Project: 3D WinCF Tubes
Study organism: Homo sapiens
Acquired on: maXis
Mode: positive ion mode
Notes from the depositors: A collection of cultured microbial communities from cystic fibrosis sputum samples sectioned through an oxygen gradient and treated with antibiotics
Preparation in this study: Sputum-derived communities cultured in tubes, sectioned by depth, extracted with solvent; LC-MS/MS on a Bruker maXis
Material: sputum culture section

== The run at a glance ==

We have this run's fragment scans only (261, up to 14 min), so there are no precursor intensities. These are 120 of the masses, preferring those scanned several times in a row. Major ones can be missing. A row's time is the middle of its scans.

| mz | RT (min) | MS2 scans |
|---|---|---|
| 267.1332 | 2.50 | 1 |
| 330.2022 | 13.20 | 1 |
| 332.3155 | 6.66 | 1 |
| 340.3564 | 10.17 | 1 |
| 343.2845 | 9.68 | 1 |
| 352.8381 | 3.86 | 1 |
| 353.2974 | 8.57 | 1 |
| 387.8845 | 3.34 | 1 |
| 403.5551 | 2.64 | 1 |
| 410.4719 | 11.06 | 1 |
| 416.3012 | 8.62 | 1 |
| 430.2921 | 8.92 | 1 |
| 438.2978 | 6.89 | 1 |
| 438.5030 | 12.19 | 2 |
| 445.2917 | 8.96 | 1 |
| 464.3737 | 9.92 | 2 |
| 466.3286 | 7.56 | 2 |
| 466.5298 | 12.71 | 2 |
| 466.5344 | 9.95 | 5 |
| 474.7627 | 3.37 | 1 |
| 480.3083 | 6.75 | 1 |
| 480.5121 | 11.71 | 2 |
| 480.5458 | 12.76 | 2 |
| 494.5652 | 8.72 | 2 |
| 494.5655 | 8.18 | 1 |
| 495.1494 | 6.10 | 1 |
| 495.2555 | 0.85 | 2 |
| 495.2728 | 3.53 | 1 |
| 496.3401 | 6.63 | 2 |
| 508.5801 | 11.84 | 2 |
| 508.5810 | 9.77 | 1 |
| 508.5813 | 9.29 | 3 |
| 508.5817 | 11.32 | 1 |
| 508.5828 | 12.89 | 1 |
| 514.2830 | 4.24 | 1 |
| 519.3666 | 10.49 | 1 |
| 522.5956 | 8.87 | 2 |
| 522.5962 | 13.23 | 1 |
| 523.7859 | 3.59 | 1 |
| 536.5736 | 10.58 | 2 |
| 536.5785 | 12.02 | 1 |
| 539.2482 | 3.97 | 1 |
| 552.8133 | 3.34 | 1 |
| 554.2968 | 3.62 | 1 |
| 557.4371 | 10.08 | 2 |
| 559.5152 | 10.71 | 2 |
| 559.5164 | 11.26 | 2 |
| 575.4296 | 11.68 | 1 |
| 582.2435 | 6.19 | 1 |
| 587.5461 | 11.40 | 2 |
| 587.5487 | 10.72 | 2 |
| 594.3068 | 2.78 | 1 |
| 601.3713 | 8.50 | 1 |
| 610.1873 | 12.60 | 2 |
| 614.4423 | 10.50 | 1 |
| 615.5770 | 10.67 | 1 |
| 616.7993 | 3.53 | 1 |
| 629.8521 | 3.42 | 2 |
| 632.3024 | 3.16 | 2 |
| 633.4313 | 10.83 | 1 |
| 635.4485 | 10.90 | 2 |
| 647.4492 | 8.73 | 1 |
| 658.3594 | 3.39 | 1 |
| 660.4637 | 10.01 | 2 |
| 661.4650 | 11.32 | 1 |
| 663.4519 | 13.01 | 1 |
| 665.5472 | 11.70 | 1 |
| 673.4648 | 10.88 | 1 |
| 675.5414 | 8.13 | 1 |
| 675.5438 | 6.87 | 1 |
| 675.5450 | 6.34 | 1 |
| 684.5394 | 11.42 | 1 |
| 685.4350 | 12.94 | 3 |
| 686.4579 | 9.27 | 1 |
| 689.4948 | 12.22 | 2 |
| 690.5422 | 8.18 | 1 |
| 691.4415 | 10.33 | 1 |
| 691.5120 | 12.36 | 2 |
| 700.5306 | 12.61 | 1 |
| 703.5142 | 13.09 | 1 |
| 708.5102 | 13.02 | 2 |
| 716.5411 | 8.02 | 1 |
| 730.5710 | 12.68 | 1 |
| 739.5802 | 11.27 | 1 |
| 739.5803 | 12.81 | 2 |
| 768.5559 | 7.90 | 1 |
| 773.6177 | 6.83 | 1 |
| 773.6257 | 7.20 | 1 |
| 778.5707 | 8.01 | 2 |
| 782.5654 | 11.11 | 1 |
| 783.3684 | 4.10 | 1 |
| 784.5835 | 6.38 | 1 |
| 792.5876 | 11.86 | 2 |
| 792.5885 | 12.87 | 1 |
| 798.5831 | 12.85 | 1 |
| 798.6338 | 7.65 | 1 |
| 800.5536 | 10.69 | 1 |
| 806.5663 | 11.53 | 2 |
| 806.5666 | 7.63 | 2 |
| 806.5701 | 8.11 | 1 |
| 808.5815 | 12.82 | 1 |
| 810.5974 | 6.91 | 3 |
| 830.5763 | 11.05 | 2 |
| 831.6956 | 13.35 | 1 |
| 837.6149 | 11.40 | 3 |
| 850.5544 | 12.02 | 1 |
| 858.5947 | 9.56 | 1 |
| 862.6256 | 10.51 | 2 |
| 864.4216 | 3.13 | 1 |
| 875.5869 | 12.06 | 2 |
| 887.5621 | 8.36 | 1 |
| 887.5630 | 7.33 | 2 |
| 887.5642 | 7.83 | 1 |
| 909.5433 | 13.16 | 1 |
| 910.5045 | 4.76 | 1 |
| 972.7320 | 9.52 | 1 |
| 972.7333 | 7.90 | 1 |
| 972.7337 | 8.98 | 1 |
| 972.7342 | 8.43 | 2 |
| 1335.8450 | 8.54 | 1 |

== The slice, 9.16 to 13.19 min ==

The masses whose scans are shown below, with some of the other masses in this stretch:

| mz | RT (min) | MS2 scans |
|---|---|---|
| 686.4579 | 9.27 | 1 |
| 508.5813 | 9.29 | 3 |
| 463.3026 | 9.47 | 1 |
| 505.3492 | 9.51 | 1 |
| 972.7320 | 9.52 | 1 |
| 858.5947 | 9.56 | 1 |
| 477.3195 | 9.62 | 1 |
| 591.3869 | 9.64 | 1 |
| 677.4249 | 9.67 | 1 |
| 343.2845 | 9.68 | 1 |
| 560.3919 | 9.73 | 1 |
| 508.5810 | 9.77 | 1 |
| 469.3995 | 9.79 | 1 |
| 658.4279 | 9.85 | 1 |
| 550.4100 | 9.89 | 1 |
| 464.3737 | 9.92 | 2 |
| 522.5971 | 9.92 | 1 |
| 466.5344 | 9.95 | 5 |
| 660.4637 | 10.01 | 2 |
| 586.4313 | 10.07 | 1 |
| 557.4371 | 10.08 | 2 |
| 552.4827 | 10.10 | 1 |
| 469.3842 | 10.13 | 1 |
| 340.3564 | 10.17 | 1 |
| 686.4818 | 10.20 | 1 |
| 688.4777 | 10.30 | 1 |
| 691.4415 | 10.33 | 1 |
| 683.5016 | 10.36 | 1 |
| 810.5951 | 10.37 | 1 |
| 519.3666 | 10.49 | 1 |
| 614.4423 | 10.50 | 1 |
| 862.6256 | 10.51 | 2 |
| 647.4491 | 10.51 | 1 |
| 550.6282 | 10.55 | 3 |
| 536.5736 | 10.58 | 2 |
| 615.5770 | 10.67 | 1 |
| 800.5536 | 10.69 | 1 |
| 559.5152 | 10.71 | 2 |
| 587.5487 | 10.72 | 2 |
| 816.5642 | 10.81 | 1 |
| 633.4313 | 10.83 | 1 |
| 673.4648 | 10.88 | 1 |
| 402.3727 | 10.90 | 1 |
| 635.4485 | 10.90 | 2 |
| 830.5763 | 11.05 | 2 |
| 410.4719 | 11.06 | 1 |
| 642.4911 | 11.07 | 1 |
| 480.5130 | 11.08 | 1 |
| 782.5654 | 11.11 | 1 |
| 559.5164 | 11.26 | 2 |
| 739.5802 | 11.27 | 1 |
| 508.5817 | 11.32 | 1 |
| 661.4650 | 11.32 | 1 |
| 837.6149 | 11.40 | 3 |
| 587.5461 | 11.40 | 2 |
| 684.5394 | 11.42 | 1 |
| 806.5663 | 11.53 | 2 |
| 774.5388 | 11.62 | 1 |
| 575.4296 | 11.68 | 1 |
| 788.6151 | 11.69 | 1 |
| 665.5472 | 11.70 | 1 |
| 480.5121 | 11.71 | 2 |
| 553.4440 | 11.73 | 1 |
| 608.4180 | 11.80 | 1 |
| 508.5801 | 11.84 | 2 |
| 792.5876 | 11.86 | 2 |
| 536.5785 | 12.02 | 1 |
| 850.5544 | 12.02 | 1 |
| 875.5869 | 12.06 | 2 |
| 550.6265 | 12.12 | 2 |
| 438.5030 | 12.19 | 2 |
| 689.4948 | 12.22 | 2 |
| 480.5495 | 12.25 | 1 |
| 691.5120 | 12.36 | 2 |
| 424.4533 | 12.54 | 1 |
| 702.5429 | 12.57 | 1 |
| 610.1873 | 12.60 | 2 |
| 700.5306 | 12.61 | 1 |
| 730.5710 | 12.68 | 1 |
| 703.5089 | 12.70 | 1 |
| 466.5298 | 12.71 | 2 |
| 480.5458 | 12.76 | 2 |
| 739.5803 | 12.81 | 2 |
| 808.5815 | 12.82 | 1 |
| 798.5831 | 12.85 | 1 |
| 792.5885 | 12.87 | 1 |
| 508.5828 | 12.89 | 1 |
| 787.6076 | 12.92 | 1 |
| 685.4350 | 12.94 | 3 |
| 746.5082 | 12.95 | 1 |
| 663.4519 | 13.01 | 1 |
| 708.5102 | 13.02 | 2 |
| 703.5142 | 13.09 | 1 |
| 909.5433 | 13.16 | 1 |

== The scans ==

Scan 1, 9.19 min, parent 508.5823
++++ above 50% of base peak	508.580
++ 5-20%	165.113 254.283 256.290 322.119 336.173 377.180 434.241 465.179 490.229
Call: Tentative composition C35H74N+. This scan alone may not settle the call.

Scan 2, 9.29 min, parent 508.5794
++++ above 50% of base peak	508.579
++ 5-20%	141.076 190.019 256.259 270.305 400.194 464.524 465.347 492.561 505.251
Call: Tentative composition C35H74N+. This scan alone may not settle the call.

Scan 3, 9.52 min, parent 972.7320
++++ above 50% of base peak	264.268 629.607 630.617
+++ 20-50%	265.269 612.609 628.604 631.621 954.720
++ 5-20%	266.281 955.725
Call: C54H102NO13+; most likely C54H101NO13 as [M+H]+. No structure assigned. Likely class: Sphingolipids.
Fragment ions:
- 264.268 C18H34N+
- 266.281 C18H36N+
- 612.609 C42H78NO+
- 628.604 C42H78NO2+
- 629.607 C39H81O5+
- 630.617 C42H80NO2+
- 954.720 C54H100NO12+ loss of H2O

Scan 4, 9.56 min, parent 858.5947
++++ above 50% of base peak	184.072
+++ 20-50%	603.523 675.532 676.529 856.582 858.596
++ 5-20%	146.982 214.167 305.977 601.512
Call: Formula: undetermined. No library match.

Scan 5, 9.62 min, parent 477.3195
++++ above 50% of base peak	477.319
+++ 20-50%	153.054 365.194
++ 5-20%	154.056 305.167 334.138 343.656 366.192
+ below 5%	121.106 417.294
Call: C26H46NaO6+; most likely C26H46O6 as [M+Na]+. No structure assigned. This scan alone may not settle the call.
Fragment ions:
- 153.054 C8H9O3+
- 365.194 C18H30NaO6+
- 417.294 C24H42NaO4+ loss of C2H4O2
- 477.319 C26H46NaO6+ (precursor)

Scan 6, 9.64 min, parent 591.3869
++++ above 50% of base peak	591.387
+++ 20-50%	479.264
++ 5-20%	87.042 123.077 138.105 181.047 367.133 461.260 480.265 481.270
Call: Tentative composition C34H55O8+. This scan alone may not settle the call.

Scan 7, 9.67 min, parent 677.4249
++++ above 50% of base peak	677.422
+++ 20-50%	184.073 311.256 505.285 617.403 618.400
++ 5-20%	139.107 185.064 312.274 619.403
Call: Precursor loses C2H4O2 to 617.403. Formula: undetermined. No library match.

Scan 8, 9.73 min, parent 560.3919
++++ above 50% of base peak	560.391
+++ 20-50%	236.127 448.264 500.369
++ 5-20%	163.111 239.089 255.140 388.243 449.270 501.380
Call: C31H55NNaO6+; most likely C31H55NO6 as [M+Na]+. No structure assigned.
Fragment ions:
- 163.111 C11H15O+
- 236.127 C13H18NO3+
- 388.243 C21H35NNaO4+
- 448.264 C23H39NNaO6+
- 500.369 C29H51NNaO4+ loss of C2H4O2
- 560.391 C31H55NNaO6+ (precursor)

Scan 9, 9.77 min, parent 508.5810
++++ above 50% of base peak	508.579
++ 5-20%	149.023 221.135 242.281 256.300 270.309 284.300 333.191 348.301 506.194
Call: Tentative composition C35H74N+.

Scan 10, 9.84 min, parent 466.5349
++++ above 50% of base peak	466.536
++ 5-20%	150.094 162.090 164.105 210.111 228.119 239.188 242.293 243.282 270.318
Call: Tentative composition C32H68N+. This scan alone may not settle the call.

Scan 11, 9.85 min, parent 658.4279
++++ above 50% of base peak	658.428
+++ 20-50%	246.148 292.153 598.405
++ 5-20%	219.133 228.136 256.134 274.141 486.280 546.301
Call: Tentative composition C36H61NNaO8+. Another ion of the same compound would help confirm this.
Fragment ions:
- 219.133 C12H20NaO2+
- 246.148 C15H20NO2+
- 256.134 C16H18NO2+
- 486.280 C26H41NNaO6+
- 546.301 C28H45NNaO8+
- 598.405 C34H57NNaO6+ loss of C2H4O2
- 658.428 C36H61NNaO8+ (precursor)

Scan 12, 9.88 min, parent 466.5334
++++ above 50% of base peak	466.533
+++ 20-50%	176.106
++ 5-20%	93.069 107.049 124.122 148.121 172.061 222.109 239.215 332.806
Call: Tentative composition C32H68N+. This scan alone may not settle the call.

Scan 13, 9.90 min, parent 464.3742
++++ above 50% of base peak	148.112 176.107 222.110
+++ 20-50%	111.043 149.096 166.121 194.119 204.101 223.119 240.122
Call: Tentative composition C28H50NO4+. This scan alone may not settle the call.
Fragment ions:
- 111.043 C6H7O2+
- 148.112 C10H14N+
- 149.096 C10H13O+
- 166.121 C10H16NO+
- 176.107 C11H14NO+
- 204.101 C12H14NO2+
- 222.110 C12H16NO3+
- 240.122 C12H18NO4+

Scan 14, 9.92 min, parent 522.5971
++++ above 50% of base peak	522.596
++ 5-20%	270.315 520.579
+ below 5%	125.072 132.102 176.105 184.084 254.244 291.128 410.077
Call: Ion formula C36H76N+; adduct and structure open.

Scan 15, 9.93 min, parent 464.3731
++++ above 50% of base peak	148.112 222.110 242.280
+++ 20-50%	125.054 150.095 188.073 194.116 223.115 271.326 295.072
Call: Tentative composition C28H50NO4+. Much of the strong signal is not assigned to this ion.

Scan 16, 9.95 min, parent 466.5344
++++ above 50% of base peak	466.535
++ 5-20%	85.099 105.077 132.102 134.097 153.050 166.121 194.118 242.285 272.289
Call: Tentative composition C32H68N+.

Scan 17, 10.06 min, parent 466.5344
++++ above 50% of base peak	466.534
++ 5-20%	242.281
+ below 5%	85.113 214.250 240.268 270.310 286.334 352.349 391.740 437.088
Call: Tentative composition C32H68N+.

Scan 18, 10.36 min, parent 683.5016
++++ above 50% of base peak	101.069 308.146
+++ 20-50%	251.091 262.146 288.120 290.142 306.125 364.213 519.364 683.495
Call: Formula: undetermined. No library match.

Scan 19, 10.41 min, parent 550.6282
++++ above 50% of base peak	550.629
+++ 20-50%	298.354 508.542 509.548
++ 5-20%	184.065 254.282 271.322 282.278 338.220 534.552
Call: Tentative composition C38H80N+. Much of the strong signal is not assigned to this ion.

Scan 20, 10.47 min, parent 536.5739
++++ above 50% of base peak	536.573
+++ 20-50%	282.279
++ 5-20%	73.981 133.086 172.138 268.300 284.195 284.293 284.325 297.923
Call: Tentative composition C36H74NO+. This scan alone may not settle the call.

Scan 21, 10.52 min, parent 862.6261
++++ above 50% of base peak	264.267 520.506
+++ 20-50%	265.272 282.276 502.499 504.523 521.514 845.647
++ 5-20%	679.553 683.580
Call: C46H88NO13+; most likely C46H87NO13 as [M+H]+. No structure assigned. Likely class: Sphingolipids.
Fragment ions:
- 264.267 C18H34N+
- 282.276 C18H36NO+
- 502.499 C34H64NO+
- 520.506 C34H66NO2+
- 679.553 C41H75O7+
- 683.580 C41H79O7+

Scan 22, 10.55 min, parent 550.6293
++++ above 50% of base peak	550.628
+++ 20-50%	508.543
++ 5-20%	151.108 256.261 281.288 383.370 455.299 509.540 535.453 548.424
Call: Tentative composition C38H80N+. This scan alone may not settle the call. Much of the strong signal is not assigned to this ion.

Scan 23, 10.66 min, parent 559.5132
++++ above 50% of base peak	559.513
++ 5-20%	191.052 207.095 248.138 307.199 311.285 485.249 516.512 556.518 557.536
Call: Tentative composition C34H68N2NaO2+. Another ion of the same compound would help confirm this.

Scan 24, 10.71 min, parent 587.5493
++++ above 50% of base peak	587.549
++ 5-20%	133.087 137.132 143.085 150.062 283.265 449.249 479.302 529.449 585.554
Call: Tentative composition C36H72N2NaO2+. Another ion of the same compound would help confirm this.

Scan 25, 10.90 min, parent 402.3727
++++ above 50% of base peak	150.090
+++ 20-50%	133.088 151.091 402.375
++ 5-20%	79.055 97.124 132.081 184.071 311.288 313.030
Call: Low-mass fragments fit 132.081 C9H10N+, 79.055 C6H7+. Ranked ion formulas (unconfirmed): C27H48NO+, score 0.37. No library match.

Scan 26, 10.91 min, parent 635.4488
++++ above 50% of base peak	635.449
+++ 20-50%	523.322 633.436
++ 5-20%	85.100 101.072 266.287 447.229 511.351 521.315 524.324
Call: Tentative composition C35H64NaO8+. Another ion of the same compound would help confirm this.

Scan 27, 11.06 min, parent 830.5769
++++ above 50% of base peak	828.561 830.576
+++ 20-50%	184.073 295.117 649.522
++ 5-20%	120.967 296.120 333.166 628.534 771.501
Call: Precursor loses C3H9N to 771.501. Formula: undetermined. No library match.

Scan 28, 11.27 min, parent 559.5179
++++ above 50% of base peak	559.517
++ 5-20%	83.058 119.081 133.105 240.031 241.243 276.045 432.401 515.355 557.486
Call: Tentative composition C34H68N2NaO2+. Another ion of the same compound would help confirm this.

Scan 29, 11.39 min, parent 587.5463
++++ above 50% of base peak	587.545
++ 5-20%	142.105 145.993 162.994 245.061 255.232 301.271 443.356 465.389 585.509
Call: Tentative composition C36H72N2NaO2+. Another ion of the same compound would help confirm this.

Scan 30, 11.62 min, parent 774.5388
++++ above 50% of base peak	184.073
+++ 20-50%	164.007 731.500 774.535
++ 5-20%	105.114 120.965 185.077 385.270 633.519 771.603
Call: The ion is best explained as C45H77NO7P+.
Fragment ions:
- 731.500 C43H72O7P+ loss of C2H5N
- 774.535 C45H77NO7P+ (precursor)

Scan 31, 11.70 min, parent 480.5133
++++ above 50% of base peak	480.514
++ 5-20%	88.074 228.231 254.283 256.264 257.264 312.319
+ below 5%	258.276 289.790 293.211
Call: Tentative composition C32H66NO+.

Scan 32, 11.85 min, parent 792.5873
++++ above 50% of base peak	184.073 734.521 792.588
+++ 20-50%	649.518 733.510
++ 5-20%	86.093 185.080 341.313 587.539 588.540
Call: Likely the lipid PC O-38:6 (C46H82NO7P, [M+H]+).
Fragment ions:
- 185.080 C9H13O4+
- 587.539 C39H71O3+
- 733.510 C43H74O7P+ loss of C3H9N
- 792.588 C46H83NO7P+ (precursor)

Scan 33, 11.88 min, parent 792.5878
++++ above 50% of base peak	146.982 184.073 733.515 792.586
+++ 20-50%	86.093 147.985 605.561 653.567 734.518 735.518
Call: A weak lead: PC O-38:6, C46H82NO7P, [M+H]+. This scan alone may not settle the call.
Fragment ions:
- 733.515 C43H74O7P+ loss of C3H9N
- 792.586 C46H83NO7P+ (precursor)

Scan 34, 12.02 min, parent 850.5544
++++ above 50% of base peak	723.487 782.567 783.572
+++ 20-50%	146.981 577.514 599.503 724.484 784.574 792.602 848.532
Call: Formula: undetermined. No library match.

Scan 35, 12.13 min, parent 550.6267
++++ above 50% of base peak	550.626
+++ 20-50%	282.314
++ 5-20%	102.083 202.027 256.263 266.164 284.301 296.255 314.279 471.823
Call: Tentative composition C38H80N+.

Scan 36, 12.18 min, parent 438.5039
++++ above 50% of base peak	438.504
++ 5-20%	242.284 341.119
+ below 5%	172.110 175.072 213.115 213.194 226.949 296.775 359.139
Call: Tentative composition C30H64N+. This scan alone may not settle the call.

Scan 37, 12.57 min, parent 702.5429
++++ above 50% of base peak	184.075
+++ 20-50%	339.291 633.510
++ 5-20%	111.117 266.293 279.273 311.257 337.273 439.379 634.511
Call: Tentative composition C39H77NO7P+.
Fragment ions:
- 111.117 C8H15+
- 311.257 C19H35O3+
- 337.273 C21H37O3+
- 439.379 C27H51O4+

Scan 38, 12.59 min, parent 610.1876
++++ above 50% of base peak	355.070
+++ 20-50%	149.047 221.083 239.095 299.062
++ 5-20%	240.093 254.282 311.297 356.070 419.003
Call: Likely siloxane background ion. This scan alone may not settle the call.

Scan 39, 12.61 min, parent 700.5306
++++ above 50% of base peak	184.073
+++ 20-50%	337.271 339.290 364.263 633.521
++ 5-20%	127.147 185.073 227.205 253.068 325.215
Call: The ion is best explained as C39H75NO7P+.
Fragment ions:
- 127.147 C9H19+
- 337.271 C21H37O3+
- 339.290 C21H39O3+
- 633.521 C36H74O6P+ loss of C3HNO

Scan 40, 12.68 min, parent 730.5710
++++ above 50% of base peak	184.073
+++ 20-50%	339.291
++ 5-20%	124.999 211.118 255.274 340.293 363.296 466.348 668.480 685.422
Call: Tentative composition C41H81NO7P+.
Fragment ions:
- 124.999 C2H6O4P+

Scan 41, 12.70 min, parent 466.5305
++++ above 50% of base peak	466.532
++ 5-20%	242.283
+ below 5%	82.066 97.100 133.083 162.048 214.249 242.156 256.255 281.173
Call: Tentative composition C32H68N+. This scan alone may not settle the call.

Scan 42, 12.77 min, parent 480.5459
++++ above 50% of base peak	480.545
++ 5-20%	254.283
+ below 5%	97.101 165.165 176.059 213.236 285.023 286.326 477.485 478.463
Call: Tentative composition C33H70N+. This scan alone may not settle the call.

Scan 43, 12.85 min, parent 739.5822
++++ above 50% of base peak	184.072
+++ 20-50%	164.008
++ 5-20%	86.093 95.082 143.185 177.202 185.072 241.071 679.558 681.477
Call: Precursor loses C2H4O2 to 679.558. Formula: undetermined. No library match.

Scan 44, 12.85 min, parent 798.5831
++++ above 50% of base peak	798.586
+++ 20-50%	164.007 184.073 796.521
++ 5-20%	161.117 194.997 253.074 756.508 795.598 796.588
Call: Formula: undetermined. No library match.

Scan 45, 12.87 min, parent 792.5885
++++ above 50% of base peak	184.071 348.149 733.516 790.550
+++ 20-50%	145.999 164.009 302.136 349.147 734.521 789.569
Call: A weak lead: PC O-38:6, C46H82NO7P, [M+H]+.
Fragment ions:
- 145.999 C4H5NO3P+
- 164.009 C4H7NO4P+
- 733.516 C43H74O7P+ loss of C3H9N

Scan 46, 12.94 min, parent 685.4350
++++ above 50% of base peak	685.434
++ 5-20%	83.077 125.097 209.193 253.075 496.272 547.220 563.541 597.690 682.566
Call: Ion formula C42H63NaO4P+; adduct and structure open. Another ion of the same compound would help confirm this.

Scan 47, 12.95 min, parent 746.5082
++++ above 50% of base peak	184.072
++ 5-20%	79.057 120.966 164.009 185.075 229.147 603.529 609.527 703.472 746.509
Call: Precursor ion composition C43H73NO7P+; no structure assigned.
Fragment ions:
- 164.009 C4H7NO4P+
- 609.527 C41H69O3+
- 703.472 C41H68O7P+ loss of C2H5N
- 746.509 C43H73NO7P+ (precursor)

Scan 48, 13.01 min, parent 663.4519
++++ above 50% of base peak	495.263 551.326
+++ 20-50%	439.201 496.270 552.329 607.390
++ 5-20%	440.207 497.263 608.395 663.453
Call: Level 3: C42H63O4P | [M+H]+ | Tris(2,4-di-tert-butylphenyl)phosphate or isomer | CC(C)(C)c1ccc(OP(=O)(Oc2ccc(C(C)(C)C)cc2C(C)(C)C)Oc2ccc(C(C)(C)C)cc2C(C)(C)C)c(C(C)(C)C)c1.
Fragment ions:
- 439.201 C26H32O4P+
- 495.263 C30H40O4P+
- 551.326 C34H48O4P+
- 607.390 C38H56O4P+ loss of C4H8

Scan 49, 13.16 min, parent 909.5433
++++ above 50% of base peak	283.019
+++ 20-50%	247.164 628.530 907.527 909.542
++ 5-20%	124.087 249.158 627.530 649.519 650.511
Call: C47H83NaO13P+; most likely C47H83O13P as [M+Na]+. No structure assigned.
Fragment ions:
- 247.164 C14H24NaO2+
- 909.542 C47H83NaO13P+ (precursor)

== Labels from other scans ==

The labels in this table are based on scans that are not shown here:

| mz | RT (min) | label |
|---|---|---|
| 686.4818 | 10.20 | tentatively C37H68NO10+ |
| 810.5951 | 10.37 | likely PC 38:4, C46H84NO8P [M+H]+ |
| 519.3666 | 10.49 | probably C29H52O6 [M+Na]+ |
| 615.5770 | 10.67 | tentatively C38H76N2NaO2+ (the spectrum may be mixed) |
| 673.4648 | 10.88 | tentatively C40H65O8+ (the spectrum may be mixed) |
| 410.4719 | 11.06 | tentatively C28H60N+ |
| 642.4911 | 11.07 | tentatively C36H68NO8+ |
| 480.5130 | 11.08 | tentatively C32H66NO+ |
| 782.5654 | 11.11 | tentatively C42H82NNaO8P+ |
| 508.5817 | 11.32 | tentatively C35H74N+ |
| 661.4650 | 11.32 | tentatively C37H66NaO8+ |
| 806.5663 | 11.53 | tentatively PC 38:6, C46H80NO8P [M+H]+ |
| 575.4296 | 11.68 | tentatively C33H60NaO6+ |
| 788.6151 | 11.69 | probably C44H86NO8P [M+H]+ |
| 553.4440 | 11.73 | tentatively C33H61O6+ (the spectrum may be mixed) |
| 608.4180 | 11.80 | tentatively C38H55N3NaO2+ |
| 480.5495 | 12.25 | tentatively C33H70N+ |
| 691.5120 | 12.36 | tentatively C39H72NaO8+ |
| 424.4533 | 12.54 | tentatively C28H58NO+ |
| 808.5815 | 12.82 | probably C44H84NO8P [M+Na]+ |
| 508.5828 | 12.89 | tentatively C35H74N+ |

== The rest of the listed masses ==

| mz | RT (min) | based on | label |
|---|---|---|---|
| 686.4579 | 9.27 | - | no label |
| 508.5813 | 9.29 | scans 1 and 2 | tentatively C35H74N+ |
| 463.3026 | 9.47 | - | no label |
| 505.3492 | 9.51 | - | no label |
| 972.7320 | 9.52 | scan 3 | probably C54H101NO13 [M+H]+ |
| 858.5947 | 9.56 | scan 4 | no label |
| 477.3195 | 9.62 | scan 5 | probably C26H46O6 [M+Na]+ |
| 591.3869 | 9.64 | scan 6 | tentatively C34H55O8+ |
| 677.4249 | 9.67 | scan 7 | no label |
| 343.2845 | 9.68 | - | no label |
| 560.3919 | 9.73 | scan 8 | probably C31H55NO6 [M+Na]+ |
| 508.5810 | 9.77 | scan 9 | tentatively C35H74N+ |
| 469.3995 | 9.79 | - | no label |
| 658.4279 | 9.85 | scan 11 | tentatively C36H61NNaO8+ |
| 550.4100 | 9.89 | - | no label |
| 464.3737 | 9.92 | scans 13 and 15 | tentatively C28H50NO4+ |
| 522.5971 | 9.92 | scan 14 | probably C36H76N+ |
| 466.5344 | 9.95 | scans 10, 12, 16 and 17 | tentatively C32H68N+ |
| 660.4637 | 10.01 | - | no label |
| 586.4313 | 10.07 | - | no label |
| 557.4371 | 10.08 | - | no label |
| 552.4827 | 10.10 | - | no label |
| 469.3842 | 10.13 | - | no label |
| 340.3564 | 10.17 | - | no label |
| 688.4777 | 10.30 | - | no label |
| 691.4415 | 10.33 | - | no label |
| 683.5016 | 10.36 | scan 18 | no label |
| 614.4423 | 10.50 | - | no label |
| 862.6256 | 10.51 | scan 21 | probably C46H87NO13 [M+H]+ |
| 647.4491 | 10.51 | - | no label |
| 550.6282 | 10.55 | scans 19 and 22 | tentatively C38H80N+ (the spectrum may be mixed) |
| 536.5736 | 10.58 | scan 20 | tentatively C36H74NO+ |
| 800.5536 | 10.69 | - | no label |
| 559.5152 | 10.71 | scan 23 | tentatively C34H68N2NaO2+ |
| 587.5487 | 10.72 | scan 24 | tentatively C36H72N2NaO2+ |
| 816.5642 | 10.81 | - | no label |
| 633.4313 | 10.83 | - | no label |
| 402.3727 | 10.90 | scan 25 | no label |
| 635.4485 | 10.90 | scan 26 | tentatively C35H64NaO8+ |
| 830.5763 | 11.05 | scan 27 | no label |
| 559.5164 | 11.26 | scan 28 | tentatively C34H68N2NaO2+ |
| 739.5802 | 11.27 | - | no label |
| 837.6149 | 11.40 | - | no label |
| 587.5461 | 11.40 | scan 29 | tentatively C36H72N2NaO2+ |
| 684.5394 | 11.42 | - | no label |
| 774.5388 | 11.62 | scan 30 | C45H77NO7P+ |
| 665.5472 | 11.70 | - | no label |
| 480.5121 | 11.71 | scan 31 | tentatively C32H66NO+ |
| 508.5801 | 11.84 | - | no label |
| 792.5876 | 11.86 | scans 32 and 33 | likely PC O-38:6, C46H82NO7P [M+H]+ |
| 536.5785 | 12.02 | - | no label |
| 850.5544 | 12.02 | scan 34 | no label |
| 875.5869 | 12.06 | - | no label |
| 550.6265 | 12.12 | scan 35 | tentatively C38H80N+ |
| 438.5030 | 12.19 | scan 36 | tentatively C30H64N+ |
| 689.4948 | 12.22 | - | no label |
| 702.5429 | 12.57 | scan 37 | tentatively C39H77NO7P+ |
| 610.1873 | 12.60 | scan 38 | probably a siloxane background ion |
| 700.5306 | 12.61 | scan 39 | C39H75NO7P+ |
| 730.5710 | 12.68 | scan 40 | tentatively C41H81NO7P+ |
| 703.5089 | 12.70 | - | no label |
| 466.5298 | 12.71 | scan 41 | tentatively C32H68N+ |
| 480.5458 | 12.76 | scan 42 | tentatively C33H70N+ |
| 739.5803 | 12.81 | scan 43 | no label |
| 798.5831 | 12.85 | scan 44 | no label |
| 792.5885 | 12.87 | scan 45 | tentatively PC O-38:6, C46H82NO7P [M+H]+ |
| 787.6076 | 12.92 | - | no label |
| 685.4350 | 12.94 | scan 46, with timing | probably [M+Na]+ of the molecule that gives 663.4519 (tentatively Tris(2,4-di-tert-butylphenyl)phosphate or an isomer), usually a lab contaminant |
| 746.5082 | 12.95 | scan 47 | C43H73NO7P+ |
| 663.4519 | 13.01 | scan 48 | tentatively Tris(2,4-di-tert-butylphenyl)phosphate or an isomer, C42H63O4P [M+H]+, usually a lab contaminant |
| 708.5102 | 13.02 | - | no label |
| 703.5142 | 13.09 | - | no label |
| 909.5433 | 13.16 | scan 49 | probably C47H83O13P [M+Na]+ |

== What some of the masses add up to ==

- At 13.01 min, 2 masses probably come from one molecule, tentatively Tris(2,4-di-tert-butylphenyl)phosphate or an isomer (C42H63O4P), usually a lab contaminant: 663.4519 [M+H]+ and 685.4350 [M+Na]+.